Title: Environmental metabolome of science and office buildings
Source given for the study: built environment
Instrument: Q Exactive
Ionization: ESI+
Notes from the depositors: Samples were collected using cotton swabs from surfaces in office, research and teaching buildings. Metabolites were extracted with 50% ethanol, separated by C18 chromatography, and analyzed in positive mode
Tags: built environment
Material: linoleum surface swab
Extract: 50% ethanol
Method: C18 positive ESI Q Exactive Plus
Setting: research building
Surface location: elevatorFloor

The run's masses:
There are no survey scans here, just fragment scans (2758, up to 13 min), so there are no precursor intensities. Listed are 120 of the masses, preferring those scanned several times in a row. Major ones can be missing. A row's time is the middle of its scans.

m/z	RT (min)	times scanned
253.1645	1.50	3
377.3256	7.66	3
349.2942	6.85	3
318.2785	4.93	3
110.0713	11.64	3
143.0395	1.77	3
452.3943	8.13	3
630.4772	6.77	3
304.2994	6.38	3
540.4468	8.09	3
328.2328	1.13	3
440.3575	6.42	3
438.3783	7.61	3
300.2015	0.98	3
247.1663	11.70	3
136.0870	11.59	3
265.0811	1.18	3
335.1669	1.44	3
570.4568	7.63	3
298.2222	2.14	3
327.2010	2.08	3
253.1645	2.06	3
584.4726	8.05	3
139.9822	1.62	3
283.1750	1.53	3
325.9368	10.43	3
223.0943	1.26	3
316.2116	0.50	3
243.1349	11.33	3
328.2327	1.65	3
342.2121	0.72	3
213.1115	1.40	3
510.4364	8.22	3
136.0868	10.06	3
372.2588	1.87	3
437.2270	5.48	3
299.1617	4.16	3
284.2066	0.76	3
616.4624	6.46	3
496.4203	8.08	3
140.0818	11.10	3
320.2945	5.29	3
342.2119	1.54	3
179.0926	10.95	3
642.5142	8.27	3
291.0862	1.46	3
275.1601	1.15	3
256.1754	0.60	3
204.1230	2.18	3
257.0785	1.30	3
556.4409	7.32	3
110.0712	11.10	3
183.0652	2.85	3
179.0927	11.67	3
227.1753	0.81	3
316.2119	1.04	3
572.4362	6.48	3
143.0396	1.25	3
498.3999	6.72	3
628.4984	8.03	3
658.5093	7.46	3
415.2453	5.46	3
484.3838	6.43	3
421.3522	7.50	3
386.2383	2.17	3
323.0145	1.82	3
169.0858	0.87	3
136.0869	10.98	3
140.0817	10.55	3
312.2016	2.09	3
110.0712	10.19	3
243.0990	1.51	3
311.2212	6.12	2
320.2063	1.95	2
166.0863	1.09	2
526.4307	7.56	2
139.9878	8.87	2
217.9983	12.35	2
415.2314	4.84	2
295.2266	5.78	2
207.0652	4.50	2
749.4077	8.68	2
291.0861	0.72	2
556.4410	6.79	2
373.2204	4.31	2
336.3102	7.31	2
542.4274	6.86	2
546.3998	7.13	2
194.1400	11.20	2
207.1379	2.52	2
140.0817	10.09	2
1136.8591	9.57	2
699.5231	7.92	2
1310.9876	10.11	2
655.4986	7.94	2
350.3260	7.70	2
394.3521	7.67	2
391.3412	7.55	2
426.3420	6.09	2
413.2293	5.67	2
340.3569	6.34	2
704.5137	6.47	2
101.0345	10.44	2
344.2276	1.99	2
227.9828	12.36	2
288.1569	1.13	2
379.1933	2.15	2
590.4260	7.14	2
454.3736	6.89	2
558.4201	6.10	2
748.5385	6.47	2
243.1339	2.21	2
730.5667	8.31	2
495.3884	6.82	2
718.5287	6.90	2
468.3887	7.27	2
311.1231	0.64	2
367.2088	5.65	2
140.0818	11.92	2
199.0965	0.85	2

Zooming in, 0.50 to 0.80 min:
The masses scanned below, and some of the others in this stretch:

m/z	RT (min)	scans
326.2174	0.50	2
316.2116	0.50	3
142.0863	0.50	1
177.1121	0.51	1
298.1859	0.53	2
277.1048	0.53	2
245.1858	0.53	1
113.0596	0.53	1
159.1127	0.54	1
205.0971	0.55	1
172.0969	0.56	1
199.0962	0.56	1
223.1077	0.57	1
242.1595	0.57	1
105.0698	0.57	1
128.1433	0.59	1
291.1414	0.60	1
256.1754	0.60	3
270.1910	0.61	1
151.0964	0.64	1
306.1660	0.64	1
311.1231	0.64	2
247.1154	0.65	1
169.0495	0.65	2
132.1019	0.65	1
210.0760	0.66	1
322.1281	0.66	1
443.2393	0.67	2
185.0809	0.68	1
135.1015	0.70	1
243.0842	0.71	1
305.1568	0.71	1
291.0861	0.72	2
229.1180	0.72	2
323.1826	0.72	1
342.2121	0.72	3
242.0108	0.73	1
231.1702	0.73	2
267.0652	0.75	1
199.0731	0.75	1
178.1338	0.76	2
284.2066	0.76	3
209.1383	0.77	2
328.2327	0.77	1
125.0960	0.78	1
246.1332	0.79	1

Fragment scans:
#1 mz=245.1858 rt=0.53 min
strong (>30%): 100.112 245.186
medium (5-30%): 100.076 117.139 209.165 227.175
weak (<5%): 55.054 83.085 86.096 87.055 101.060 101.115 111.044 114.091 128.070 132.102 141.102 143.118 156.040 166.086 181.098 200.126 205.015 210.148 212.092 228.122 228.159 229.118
Ion C12H25N2O3+, likely [M+H]+ of C12H24N2O3; structure open.
Structure candidates for C12H24N2O3 [M+H]+, most likely first: 6-(6-aminohexylamino)-6-oxohexanoic acid, NCCCCCCNC(=O)CCCCC(=O)O (in silico) 0.22 | not listed 0.78

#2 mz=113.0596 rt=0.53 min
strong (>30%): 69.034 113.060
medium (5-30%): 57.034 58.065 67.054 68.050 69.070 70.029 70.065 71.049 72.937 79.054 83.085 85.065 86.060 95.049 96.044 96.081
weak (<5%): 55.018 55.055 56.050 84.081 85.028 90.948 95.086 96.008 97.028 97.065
Precursor loses H2O to 95.049, CO to 85.065, C2H2O to 71.049, CH2O2 to 67.054. Low-mass fragments fit 85.065 C5H9O+, 71.049 C4H7O+, 69.034 C4H5O+, 68.050 C4H6N+, 67.054 C5H7+. No formula scored well. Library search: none.

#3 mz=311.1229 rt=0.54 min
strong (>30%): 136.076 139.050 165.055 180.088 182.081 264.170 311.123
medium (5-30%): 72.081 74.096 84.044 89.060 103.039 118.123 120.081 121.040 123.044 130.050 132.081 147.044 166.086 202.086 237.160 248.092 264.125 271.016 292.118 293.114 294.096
Precursor loses NH3 to 294.096, C5H7NO3 to 182.081. [M+H]+ of C14H18N2O6, probably Glutamyltyrosine, NC(CCC(=O)NC(Cc1ccc(O)cc1)C(=O)O)C(=O)O. Class: Carboxylic acids and derivatives.
Structure candidates for C14H18N2O6 [M+H]+, most likely first: Glutamyltyrosine, NC(CCC(=O)NC(Cc1ccc(O)cc1)C(=O)O)C(=O)O 0.87 | not listed 0.13

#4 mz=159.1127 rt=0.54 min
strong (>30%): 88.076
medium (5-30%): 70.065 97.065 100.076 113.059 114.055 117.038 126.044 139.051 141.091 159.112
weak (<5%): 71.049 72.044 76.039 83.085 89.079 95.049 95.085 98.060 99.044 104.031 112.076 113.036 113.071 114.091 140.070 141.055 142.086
Assigned ions: 114.055 C5H8NO2+, 100.076 C5H10NO+, 97.065 C6H9O+, 88.076 C4H10NO+. Ion C7H15N2O2+, likely [M+H]+ of C7H14N2O2; structure open.

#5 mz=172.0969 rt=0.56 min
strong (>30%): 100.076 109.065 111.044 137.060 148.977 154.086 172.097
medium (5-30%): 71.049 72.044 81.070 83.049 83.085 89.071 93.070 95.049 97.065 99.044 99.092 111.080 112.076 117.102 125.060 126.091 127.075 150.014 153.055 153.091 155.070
Ion formula C8H14NO3+; adduct and structure open.

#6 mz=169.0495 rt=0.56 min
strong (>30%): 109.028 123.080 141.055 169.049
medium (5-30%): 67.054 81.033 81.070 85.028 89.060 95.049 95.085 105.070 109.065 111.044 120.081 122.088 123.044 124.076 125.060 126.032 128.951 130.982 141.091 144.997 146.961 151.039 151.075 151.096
Precursor loses CO to 141.055, CO2 to 125.060, CH2O2 to 123.044, C2H4O2 to 109.028. Low-mass fragments fit 141.055 C7H9O3+, 109.065 C7H9O+, 109.028 C6H5O2+, 89.060 C4H9O2+, 81.070 C6H9+. Commonly read as 89.060 (polyethylene glycol unit), though other structures fit. No formula scored well. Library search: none.

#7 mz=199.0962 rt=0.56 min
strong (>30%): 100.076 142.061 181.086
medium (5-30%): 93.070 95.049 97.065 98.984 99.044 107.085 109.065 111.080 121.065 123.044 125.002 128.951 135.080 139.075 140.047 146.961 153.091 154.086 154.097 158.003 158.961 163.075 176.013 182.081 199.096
Precursor loses H2O to 181.086, CH2O2 to 153.091, C2H4O2 to 139.075, CH2O2 + H2O to 135.080. Ion formula C10H15O4+; adduct and structure open. This scan alone may not settle the call.

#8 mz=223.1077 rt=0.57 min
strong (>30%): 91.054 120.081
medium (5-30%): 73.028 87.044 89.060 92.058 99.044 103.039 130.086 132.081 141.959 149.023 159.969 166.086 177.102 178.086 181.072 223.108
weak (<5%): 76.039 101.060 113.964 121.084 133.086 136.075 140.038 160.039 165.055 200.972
Precursor loses CH3NO to 178.086. Peaks explained: 166.086 C9H12NO2+, 120.081 C8H10N+, 103.039 C4H7O3+, 91.054 C7H7+. Ion C11H15N2O3+, likely [M+H]+ of C11H14N2O3; structure open. Class: Carboxylic acids and derivatives.

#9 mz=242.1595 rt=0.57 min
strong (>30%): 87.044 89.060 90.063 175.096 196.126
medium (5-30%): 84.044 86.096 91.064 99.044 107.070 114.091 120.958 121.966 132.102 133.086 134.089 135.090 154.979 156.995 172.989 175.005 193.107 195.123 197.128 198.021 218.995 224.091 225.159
Low-mass fragments fit 107.070 C4H11O3+. No formula scored well. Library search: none.

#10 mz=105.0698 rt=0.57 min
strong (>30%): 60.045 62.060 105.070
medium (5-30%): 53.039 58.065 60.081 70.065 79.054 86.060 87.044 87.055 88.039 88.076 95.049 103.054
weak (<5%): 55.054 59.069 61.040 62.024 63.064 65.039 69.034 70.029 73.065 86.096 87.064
Low-mass fragments fit 103.054 C8H7+, 79.054 C6H7+, 53.039 C4H5+. No formula scored well. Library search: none.

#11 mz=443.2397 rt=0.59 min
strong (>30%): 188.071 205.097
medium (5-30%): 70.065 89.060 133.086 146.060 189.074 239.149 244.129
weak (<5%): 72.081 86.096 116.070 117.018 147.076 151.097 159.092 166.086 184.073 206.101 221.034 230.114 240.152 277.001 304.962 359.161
Low-mass fragments fit 89.060 C4H9O2+, 70.065 C4H8N+. Commonly read as 89.060 (polyethylene glycol unit), though other structures fit. No formula scored well. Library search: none.

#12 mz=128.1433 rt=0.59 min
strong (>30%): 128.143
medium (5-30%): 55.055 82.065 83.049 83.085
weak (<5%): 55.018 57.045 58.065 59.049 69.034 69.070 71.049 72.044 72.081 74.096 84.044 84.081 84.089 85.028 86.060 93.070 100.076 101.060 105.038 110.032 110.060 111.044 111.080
Ion formula C8H18N+; adduct and structure open.

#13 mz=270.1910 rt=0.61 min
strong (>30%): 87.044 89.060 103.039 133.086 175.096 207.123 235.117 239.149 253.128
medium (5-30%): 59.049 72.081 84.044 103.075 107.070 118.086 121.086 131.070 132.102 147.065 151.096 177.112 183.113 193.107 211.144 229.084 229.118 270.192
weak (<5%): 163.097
Precursor loses CH5N to 239.149. Tentatively 2,5,8,11,14-Pentaoxahexadecan-16-ol, COCCOCCOCCOCCOCCO (C11H24O6, [M+NH4]+). Another ion of the same compound would help confirm this.

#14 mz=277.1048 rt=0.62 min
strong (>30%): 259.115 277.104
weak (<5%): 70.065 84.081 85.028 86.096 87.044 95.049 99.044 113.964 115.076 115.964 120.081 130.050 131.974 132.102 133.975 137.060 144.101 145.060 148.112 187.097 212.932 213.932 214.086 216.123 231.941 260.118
Ion formula C10H22KO6+; adduct and structure open. Another ion of the same compound would help confirm this.

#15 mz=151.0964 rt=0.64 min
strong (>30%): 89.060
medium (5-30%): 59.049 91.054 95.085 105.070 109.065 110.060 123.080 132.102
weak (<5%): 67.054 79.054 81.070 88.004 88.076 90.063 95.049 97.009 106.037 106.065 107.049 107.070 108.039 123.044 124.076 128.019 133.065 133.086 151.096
Ion C6H15O4+, likely [M+H]+ of C6H14O4; structure open.
Structure candidates for C6H14O4 [M+H]+, most likely first: Triethylene glycol, OCCOCCOCCO 0.47 | not listed 0.53

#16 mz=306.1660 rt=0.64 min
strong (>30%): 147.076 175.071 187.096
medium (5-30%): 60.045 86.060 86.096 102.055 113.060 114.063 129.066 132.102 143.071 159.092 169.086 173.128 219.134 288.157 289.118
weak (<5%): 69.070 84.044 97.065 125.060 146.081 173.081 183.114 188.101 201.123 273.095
Ion C12H24N3O6+, likely [M+H]+ of C12H23N3O6; structure open. This scan alone may not settle the call.
Structure candidates for C12H23N3O6 [M+H]+, most likely first: Ser-Ser-Leu, CC(C)CC(NC(=O)C(CO)NC(=O)C(N)CO)C(=O)O 0.40 | Ser-Ser-Ile, CCC(C)C(NC(=O)C(CO)NC(=O)C(N)CO)C(=O)O 0.08 | not listed 0.52

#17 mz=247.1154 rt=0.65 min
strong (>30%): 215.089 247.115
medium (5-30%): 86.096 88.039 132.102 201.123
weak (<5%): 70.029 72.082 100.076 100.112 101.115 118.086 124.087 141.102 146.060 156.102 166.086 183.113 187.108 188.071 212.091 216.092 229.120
Precursor loses CH4O to 215.089. Low-mass fragments fit 88.039 C3H6NO2+, 86.096 C5H12N+. No formula scored well. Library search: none.

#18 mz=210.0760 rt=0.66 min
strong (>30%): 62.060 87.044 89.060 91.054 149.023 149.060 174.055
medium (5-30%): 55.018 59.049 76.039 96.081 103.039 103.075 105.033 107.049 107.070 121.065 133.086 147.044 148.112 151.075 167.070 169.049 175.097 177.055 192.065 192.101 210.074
Peaks explained: 174.055 C10H8NO2+, 149.023 C8H5O3+, 89.060 C4H9O2+, 87.044 C4H7O2+. Ion C10H12NO4+, likely [M+H]+ of C10H11NO4; structure open.

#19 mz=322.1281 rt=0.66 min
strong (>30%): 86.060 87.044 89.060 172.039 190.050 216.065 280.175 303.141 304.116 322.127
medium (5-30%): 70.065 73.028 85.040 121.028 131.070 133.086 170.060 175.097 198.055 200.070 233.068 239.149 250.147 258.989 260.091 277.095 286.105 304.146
Assigned product ions: 216.065 C12H10NO3+, 172.039 C10H6NO2+, 89.060 C4H9O2+, 87.044 C4H7O2+. Ion C16H20NO6+, likely [M+H]+ of C16H19NO6; structure open.

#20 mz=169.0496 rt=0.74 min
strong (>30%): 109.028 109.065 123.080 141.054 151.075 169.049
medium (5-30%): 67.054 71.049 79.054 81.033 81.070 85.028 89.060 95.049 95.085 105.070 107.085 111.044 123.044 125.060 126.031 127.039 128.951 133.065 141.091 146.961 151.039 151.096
Ion C8H9O4+, likely [M+H]+ of C8H8O4; structure open.
Structure candidates for C8H8O4 [M+H]+, most likely first: 2,6-Dimethoxyquinone, COC1=CC(=O)C=C(OC)C1=O 0.18 | 2,5-Dimethoxy-1,4-benzoquinone, COC1=CC(=O)C(OC)=CC1=O 0.14 | 4,5-dimethoxycyclohexa-3,5-diene-1,2-dione, COC1=CC(=O)C(=O)C=C1OC 0.05 | 3,5-dimethoxycyclohexa-3,5-diene-1,2-dione, COC1=CC(=O)C(=O)C(OC)=C1 0.04 | not listed 0.59

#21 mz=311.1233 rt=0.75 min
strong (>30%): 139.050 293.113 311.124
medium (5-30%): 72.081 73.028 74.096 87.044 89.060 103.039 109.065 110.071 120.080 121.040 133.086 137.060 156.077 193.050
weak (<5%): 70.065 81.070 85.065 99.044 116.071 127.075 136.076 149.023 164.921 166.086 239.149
Best ion formula, uncertain: C14H19N2O6+.

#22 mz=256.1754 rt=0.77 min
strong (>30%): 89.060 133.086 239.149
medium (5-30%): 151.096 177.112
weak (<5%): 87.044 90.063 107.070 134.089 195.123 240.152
Fragment formulas: 239.149 C10H23O6+, 195.123 C8H19O5+, 177.112 C8H17O4+, 151.096 C6H15O4+, 89.060 C4H9O2+. Best structure, with high confidence: pentaethylene glycol, OCCOCCOCCOCCOCCO (C10H22O6, [M+NH4]+). Class: Organooxygen compounds.
Structure candidates for C10H22O6 [M+NH4]+, most likely first: pentaethylene glycol, OCCOCCOCCOCCOCCO 0.91 | not listed 0.09

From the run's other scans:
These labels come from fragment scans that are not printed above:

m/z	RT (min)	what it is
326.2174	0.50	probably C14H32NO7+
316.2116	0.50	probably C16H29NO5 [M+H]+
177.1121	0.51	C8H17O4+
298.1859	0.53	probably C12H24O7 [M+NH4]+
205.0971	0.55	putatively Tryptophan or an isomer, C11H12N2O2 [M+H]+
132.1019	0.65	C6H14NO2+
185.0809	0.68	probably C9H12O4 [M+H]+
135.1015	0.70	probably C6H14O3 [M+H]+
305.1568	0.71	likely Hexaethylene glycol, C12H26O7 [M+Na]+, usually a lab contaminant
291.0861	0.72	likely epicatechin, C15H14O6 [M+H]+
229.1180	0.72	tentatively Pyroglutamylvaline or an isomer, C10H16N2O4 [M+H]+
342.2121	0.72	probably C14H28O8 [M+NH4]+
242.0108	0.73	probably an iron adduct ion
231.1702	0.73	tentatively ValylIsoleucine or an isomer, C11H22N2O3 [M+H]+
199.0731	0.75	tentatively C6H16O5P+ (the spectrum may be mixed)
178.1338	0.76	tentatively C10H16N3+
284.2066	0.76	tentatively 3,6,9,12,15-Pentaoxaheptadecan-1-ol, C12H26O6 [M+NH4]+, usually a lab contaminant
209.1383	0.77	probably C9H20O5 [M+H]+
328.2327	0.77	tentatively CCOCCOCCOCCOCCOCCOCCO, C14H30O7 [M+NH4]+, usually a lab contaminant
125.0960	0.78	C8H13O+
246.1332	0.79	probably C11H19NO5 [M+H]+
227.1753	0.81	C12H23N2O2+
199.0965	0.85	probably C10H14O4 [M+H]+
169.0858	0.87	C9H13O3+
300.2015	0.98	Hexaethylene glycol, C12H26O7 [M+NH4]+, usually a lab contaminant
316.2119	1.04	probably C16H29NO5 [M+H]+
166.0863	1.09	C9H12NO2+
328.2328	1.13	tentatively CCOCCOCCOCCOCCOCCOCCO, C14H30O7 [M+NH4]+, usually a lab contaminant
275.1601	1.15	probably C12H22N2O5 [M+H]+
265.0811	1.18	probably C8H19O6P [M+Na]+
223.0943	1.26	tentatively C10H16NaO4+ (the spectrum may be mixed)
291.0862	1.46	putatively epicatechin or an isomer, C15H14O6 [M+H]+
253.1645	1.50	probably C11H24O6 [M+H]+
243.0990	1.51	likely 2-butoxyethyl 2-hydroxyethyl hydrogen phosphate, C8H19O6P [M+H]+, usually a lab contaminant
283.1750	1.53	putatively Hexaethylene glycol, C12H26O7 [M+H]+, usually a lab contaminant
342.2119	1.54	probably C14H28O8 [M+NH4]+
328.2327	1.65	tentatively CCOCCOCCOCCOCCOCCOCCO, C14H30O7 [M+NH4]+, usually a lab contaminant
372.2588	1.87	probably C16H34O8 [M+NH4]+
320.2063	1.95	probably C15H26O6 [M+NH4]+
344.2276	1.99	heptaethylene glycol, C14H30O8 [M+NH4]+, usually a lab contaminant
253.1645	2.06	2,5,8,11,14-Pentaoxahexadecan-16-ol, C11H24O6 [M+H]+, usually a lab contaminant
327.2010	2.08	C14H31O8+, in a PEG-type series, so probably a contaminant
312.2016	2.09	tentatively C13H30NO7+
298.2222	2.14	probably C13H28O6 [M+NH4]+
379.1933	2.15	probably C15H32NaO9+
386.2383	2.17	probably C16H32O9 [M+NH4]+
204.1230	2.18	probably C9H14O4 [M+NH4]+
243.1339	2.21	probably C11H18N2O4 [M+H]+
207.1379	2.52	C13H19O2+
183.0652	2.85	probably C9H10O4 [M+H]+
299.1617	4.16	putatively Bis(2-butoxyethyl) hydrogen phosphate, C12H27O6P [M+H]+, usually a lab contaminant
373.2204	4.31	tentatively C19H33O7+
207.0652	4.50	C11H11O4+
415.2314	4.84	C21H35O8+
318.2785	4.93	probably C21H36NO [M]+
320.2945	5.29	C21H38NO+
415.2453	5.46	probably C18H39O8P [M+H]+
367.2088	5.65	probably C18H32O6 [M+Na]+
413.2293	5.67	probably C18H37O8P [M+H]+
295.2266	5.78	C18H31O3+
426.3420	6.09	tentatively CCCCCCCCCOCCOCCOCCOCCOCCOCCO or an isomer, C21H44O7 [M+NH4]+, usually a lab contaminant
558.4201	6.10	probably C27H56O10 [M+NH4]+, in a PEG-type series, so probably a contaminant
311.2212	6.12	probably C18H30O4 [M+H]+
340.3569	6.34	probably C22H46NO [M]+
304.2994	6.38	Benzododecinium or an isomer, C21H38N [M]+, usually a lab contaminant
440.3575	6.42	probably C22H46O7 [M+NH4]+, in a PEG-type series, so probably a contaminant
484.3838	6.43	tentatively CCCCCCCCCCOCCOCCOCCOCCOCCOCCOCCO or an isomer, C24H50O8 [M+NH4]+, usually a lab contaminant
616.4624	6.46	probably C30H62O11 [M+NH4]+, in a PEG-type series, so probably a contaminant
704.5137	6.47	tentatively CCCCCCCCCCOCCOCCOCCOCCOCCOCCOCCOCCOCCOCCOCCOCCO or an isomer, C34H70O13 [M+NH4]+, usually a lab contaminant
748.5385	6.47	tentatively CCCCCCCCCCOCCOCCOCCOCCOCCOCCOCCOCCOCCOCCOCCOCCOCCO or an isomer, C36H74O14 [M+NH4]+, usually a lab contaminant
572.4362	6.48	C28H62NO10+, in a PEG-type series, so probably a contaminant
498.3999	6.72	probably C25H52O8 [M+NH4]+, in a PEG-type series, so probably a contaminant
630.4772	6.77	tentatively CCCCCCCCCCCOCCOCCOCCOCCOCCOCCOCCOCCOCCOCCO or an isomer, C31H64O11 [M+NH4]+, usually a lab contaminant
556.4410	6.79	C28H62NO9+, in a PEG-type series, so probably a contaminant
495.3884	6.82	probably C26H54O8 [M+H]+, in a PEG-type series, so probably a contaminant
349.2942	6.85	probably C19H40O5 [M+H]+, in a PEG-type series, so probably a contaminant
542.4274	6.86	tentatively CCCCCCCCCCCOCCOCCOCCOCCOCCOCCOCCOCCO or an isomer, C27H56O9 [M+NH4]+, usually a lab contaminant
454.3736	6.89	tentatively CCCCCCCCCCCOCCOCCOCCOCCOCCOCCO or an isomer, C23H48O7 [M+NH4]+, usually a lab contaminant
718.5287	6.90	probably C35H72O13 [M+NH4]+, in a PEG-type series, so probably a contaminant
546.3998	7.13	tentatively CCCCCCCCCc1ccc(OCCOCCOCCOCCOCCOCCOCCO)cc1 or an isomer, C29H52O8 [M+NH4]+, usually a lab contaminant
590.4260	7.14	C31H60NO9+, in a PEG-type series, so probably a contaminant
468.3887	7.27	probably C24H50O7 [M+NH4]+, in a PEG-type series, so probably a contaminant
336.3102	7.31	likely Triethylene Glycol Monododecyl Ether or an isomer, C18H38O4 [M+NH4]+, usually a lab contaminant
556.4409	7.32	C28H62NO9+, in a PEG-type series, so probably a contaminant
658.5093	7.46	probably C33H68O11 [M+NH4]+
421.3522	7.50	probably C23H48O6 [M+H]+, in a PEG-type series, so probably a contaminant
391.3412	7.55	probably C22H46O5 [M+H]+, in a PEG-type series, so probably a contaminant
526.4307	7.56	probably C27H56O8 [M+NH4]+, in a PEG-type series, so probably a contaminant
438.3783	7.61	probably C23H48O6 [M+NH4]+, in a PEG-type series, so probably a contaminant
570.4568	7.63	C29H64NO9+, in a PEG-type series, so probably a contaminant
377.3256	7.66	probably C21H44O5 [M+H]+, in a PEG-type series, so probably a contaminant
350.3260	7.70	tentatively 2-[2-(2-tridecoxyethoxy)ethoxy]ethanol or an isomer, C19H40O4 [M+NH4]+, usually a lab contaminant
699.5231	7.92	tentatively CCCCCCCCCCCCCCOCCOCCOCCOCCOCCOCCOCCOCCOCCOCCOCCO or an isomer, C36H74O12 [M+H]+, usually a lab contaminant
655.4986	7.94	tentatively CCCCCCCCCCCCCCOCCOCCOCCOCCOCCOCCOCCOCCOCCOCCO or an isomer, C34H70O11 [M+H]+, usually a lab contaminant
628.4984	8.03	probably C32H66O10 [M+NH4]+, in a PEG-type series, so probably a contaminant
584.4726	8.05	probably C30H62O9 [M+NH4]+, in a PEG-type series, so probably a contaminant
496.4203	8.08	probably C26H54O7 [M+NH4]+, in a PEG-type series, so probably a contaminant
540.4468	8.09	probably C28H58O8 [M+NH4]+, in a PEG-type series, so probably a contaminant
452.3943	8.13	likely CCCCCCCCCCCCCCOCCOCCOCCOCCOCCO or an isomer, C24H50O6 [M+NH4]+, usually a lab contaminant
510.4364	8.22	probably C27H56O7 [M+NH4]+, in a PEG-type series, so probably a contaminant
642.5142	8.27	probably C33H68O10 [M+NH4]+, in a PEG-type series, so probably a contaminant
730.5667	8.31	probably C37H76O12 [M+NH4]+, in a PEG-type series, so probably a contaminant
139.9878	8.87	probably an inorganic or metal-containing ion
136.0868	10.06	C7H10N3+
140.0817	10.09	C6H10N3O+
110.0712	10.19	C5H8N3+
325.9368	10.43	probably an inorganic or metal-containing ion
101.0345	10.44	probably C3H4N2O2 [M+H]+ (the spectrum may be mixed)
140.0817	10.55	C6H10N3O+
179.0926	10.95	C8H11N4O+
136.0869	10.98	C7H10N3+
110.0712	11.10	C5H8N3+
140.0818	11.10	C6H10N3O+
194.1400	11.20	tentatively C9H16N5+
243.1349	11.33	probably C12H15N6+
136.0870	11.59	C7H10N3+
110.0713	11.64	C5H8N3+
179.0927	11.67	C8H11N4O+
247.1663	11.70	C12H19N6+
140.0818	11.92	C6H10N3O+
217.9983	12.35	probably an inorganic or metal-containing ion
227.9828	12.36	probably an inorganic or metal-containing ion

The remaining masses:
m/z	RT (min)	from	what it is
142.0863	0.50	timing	probably [M+H-NH3]+ of the molecule that gives 159.1127 (C7H14N2O2)
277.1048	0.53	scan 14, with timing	probably [M+K]+ of the molecule that gives 256.1754 (pentaethylene glycol), usually a lab contaminant
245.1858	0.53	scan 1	probably C12H24N2O3 [M+H]+
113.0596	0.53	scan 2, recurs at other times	unknown (perhaps background, or a peak's tail)
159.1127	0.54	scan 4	probably C7H14N2O2 [M+H]+
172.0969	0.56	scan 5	C8H14NO3+
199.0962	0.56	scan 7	probably C10H15O4+
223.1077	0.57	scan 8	probably C11H14N2O3 [M+H]+
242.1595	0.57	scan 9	unknown
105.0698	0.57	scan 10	unknown
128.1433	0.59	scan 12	C8H18N+
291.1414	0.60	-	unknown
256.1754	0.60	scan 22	pentaethylene glycol, C10H22O6 [M+NH4]+, usually a lab contaminant
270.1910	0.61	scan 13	tentatively 2,5,8,11,14-Pentaoxahexadecan-16-ol, C11H24O6 [M+NH4]+, usually a lab contaminant
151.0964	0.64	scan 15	probably C6H14O4 [M+H]+
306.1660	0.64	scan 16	probably C12H23N3O6 [M+H]+
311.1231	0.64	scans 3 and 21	likely Glutamyltyrosine, C14H18N2O6 [M+H]+
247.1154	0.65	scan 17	unknown
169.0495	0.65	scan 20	probably C8H8O4 [M+H]+
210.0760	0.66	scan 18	probably C10H11NO4 [M+H]+
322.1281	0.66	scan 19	probably C16H19NO6 [M+H]+
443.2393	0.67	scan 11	unknown
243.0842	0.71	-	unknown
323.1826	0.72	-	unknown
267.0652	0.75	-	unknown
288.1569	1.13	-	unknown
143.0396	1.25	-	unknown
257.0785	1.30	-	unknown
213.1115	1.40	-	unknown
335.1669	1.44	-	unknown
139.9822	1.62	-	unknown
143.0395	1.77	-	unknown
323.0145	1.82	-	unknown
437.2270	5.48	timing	probably [M+Na]+ of the molecule that gives 415.2453 (C18H39O8P)
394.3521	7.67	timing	probably [M+NH4]+ of the molecule that gives 377.3256 (C21H44O5), in a PEG-type series, so probably a contaminant
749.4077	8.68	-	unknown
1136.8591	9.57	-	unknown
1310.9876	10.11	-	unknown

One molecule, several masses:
- At 0.54 min, 2 masses probably come from one molecule, C7H14N2O2: 159.1127 [M+H]+ and 142.0863 [M+H-NH3]+.
- At 0.60 min, 2 masses probably come from one molecule, pentaethylene glycol (C10H22O6), usually a lab contaminant: 256.1754 [M+NH4]+ and 277.1048 [M+K]+.
- At 5.46 min, 2 masses probably come from one molecule, C18H39O8P: 415.2453 [M+H]+ and 437.2270 [M+Na]+.
- At 7.66 min, 2 masses probably come from one molecule, C21H44O5, in a PEG-type series, so probably a contaminant: 377.3256 [M+H]+ and 394.3521 [M+NH4]+.